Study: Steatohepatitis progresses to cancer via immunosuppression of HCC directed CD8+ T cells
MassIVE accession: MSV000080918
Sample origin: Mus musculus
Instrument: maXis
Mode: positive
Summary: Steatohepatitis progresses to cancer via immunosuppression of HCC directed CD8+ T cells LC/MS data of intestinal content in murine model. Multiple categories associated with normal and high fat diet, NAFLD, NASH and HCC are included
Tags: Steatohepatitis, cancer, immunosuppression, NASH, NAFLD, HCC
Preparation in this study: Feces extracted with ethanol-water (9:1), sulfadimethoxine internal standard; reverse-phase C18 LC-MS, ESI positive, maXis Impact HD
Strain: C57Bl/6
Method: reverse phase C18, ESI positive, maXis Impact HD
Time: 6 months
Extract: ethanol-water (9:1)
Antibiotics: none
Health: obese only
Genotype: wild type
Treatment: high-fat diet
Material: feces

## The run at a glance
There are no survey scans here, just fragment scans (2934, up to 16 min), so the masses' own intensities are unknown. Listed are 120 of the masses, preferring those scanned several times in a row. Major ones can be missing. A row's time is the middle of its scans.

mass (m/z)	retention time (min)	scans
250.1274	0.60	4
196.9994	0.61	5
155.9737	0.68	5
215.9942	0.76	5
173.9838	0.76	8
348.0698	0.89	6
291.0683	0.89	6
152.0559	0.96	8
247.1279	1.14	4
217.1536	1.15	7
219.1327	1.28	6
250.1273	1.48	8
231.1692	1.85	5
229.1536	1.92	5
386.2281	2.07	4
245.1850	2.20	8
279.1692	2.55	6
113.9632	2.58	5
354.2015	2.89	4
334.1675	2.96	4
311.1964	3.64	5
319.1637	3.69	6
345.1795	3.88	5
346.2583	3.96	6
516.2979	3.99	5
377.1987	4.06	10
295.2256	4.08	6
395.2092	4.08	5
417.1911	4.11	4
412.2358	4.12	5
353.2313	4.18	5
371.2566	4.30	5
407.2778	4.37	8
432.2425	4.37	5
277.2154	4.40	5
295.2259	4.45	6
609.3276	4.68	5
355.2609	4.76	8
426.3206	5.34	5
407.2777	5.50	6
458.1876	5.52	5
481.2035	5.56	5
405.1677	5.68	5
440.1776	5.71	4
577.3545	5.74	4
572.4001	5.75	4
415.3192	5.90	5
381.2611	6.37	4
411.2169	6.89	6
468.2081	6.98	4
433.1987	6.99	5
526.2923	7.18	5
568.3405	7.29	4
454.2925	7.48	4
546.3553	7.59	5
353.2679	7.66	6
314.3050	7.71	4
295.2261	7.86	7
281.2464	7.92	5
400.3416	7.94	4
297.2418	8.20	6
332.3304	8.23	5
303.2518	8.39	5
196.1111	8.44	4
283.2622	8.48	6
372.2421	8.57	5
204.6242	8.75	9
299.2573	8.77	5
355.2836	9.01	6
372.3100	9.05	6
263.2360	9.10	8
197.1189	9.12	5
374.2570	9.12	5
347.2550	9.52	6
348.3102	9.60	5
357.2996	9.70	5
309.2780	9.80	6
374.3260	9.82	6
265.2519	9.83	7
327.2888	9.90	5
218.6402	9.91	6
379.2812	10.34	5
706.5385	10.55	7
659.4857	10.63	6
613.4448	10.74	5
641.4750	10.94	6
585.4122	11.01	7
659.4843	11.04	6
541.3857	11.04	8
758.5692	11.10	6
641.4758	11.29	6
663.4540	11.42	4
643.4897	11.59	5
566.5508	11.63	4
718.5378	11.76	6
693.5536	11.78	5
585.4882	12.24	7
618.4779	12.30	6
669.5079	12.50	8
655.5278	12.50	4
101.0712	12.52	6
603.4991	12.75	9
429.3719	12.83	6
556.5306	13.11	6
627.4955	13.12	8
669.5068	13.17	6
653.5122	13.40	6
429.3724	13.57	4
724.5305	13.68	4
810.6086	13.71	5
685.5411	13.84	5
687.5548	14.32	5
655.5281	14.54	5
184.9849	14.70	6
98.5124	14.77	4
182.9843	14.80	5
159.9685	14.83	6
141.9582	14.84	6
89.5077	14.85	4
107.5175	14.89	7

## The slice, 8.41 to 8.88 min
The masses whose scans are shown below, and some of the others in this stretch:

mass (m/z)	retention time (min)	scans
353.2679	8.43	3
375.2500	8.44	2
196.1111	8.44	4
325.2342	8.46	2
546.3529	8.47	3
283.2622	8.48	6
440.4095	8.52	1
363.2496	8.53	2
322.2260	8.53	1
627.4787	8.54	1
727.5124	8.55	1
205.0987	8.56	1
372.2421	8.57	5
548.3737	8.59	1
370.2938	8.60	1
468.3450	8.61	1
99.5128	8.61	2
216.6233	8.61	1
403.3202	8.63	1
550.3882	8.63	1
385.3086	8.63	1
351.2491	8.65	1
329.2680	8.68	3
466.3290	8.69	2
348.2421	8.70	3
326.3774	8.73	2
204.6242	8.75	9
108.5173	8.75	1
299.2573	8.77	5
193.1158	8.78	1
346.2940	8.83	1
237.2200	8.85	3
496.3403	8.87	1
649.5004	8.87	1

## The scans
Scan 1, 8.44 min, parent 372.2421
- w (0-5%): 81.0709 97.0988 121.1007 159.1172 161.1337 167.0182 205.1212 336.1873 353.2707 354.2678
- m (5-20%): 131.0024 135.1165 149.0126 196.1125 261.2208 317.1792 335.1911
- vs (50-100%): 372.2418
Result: Small ions: 159.1172 C12H15+, 135.1165 C10H15+, 121.1007 C9H13+. Formula: undetermined. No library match.

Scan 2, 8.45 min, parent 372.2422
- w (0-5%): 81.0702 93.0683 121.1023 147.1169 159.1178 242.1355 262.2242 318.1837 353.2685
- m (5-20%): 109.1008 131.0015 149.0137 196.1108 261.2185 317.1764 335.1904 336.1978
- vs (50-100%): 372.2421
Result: Small ions: 147.1169 C11H15+, 109.1008 C8H13+, 81.0702 C6H9+. Formula: undetermined. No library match.

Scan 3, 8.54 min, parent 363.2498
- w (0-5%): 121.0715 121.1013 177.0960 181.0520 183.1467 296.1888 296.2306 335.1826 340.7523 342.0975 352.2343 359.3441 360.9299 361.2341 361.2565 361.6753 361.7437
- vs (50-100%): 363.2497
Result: Tentative composition C20H36NaO4+. A better scan would help confirm this.

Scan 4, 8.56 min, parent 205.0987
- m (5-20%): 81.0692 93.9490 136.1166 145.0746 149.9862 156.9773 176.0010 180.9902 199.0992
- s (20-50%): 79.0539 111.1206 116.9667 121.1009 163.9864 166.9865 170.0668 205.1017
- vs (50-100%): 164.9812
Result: Small ions: 121.1009 C9H13+, 81.0692 C6H9+, 79.0539 C6H7+. Formula: undetermined. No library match.

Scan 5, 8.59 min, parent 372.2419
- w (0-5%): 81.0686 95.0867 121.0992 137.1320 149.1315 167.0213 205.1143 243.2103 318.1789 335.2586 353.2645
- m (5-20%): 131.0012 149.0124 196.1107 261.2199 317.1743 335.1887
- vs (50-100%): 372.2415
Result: Small ions: 149.1315 C11H17+, 137.1320 C10H17+. Formula: undetermined. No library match.

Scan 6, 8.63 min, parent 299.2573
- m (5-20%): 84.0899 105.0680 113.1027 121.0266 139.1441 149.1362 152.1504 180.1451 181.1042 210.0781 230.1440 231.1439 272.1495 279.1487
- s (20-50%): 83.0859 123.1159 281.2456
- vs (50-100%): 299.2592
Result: Neutral losses: H2O to 281.2456. Small ions: 123.1159 C9H15+, 83.0859 C6H11+. Ranked ion formulas (unconfirmed): C18H35O3+ 0.45. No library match.

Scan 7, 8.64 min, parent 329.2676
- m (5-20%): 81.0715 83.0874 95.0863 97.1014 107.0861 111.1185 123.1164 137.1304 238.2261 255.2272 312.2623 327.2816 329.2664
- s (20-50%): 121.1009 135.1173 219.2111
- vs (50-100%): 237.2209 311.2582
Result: Composition C19H37O4+; not identified further. Confidence 1.00.
Annotated peaks: 329.2664: C19H37O4+ precursor; 311.2582: C19H35O3+ (H2O lost); 237.2209: C16H29O+ (C3H8O3 lost); 219.2111: C16H27+; 135.1173: C10H15+; 123.1164: C9H15+; 121.1009: C9H13+; 107.0861: C8H11+; 97.1014: C7H13+; 95.0863: C7H11+

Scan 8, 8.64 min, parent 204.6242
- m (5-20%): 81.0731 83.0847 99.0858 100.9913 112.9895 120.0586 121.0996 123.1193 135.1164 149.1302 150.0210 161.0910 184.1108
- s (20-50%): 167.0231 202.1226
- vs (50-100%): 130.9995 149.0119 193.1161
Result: Formula: undetermined. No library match.

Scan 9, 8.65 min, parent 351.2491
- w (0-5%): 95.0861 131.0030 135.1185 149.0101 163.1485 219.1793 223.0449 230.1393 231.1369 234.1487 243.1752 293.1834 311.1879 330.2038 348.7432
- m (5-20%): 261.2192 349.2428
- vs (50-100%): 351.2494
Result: Composition C19H36NaO4+; not identified further. This ion alone may not settle the call.

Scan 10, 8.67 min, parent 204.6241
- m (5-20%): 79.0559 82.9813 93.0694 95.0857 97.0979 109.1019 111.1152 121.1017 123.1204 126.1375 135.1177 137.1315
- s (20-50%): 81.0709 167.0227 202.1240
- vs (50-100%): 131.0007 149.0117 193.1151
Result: Formula: undetermined. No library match.

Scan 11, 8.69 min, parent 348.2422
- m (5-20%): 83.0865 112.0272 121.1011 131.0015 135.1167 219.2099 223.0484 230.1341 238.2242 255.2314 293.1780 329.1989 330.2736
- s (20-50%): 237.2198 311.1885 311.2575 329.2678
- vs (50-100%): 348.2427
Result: Small ions: 135.1167 C10H15+, 121.1011 C9H13+. Formula: undetermined. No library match.

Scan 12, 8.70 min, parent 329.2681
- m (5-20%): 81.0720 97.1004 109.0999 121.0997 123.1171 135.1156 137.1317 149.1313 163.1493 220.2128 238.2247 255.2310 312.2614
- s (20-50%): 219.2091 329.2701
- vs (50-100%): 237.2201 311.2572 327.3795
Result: Probably MG 16:1, C19H36O4, as [M+H]+. Confidence 0.78.
Annotated peaks: 329.2701: C19H37O4+ precursor; 311.2572: C19H35O3+ (H2O lost); 255.2310: C16H31O2+ (C3H6O2 lost); 237.2201: C16H29O+ (C3H8O3 lost); 219.2091: C16H27+; 149.1313: C11H17+; 137.1317: C10H17+; 135.1156: C10H15+; 123.1171: C9H15+; 97.1004: C7H13+

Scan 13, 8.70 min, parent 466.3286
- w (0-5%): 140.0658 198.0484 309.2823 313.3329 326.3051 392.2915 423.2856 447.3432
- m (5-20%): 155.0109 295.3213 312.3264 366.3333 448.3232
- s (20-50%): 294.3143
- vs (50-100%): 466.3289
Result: Tentatively the lipid LPE O-18:1 (C23H48NO6P, [M+H]+). A better scan would help confirm this. Confidence 0.54.
Annotated peaks: 466.3289: C23H49NO6P+ precursor; 423.2856: C21H44O6P+ (C2H5N lost); 392.2915: C20H43NO4P+ (C3H6O2 lost); 326.3051: C20H40NO2+; 312.3264: C20H42NO+; 294.3143: C20H40N+; 155.0109: C3H8O5P+

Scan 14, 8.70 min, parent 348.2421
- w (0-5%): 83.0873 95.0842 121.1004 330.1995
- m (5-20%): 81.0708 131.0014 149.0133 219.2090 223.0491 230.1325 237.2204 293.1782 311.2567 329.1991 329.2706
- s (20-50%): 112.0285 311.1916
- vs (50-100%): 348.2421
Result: Small ions: 121.1004 C9H13+. Formula: undetermined. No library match.

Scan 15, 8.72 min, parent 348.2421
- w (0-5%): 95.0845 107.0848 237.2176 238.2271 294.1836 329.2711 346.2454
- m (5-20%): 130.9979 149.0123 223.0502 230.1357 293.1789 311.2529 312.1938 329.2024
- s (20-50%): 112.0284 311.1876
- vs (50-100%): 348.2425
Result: Small ions: 107.0848 C8H11+, 95.0845 C7H11+. Formula: undetermined. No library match.

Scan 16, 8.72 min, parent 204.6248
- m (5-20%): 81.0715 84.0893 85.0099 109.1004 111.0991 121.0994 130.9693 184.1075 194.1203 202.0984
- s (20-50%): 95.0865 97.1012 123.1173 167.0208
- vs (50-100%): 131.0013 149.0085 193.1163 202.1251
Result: Formula: undetermined. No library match.

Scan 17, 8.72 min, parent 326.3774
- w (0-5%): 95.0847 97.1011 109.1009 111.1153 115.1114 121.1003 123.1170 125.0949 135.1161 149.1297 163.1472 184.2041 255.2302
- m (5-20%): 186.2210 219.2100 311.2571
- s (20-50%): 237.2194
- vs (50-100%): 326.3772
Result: Composition C22H48N+; not identified further. A better scan would help confirm this.

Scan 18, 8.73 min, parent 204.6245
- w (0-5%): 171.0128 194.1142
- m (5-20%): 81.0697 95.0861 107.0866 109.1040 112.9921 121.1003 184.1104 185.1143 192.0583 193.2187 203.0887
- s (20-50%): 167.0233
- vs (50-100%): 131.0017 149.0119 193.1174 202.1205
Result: Formula: undetermined. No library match.

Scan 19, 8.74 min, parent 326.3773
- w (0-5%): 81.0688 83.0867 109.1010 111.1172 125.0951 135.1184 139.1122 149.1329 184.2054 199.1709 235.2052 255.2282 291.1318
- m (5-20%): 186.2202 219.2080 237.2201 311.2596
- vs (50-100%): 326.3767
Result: Composition C22H48N+; not identified further. A better scan would help confirm this.

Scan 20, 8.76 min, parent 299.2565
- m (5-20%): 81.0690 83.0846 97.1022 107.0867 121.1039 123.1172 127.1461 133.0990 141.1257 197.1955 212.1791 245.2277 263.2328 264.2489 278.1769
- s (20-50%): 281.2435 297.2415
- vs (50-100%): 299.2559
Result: Tentative composition C18H35O3+.

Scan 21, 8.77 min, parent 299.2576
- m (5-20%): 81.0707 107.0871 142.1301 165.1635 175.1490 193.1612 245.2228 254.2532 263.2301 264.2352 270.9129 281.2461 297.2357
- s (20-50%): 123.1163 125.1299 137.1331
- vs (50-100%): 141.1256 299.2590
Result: Composition C18H35O3+; not identified further.

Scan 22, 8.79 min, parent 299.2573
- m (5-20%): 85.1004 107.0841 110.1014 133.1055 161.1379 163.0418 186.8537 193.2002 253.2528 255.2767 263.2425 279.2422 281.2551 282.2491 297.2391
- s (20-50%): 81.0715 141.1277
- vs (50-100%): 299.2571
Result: Composition C18H35O3+; not identified further.

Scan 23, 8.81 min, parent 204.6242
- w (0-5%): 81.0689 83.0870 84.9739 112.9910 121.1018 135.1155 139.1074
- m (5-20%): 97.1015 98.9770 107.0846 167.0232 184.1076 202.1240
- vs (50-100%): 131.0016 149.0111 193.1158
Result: Formula: undetermined. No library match.

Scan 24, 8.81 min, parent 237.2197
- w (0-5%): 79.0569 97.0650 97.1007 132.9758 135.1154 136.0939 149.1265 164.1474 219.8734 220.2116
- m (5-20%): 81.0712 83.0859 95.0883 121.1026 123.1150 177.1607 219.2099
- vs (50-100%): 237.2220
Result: Tentative composition C16H29O+.

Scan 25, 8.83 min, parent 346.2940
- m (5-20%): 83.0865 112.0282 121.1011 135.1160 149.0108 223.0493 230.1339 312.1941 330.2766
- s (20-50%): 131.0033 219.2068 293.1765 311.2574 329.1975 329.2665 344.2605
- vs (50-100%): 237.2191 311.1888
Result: Tentative composition C19H40NO4+. This ion alone may not settle the call. Much of the strong signal is not assigned to this ion.

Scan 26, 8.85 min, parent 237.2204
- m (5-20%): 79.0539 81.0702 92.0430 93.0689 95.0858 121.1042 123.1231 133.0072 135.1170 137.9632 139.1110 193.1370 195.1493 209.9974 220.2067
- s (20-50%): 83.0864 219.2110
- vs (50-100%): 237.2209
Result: Composition C16H29O+; not identified further.

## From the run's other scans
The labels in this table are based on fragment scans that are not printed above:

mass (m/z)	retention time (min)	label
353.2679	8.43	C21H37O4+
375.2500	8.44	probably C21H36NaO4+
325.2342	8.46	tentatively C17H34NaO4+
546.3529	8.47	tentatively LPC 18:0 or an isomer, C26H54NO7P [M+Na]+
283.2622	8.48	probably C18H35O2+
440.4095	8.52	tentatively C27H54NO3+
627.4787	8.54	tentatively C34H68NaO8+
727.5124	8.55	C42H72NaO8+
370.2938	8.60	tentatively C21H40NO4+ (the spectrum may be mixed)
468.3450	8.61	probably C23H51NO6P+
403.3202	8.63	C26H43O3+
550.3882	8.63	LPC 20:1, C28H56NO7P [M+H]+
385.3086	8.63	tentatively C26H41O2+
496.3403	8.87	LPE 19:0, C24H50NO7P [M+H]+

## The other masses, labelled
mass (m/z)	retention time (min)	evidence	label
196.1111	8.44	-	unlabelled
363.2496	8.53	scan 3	tentatively C20H36NaO4+
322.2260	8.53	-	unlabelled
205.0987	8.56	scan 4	unlabelled
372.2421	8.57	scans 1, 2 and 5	unlabelled
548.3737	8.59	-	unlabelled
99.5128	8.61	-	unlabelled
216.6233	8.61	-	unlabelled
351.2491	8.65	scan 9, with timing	probably [M+Na]+ of the molecule that gives 329.2680 (likely MG 16:1)
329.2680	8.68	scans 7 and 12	likely MG 16:1, C19H36O4 [M+H]+
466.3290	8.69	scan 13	tentatively LPE O-18:1, C23H48NO6P [M+H]+
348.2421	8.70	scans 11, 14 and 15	unlabelled
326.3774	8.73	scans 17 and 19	probably C22H48N+
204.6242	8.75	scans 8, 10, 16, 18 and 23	unlabelled
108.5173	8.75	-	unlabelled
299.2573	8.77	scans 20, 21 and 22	tentatively C18H35O3+
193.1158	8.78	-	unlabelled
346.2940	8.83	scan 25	tentatively C19H40NO4+ (the spectrum may be mixed)
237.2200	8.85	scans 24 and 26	tentatively C16H29O+
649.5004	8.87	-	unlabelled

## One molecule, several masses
- At 8.68 min, 2 masses probably come from one molecule, likely MG 16:1 (C19H36O4): 329.2680 [M+H]+ and 351.2491 [M+Na]+.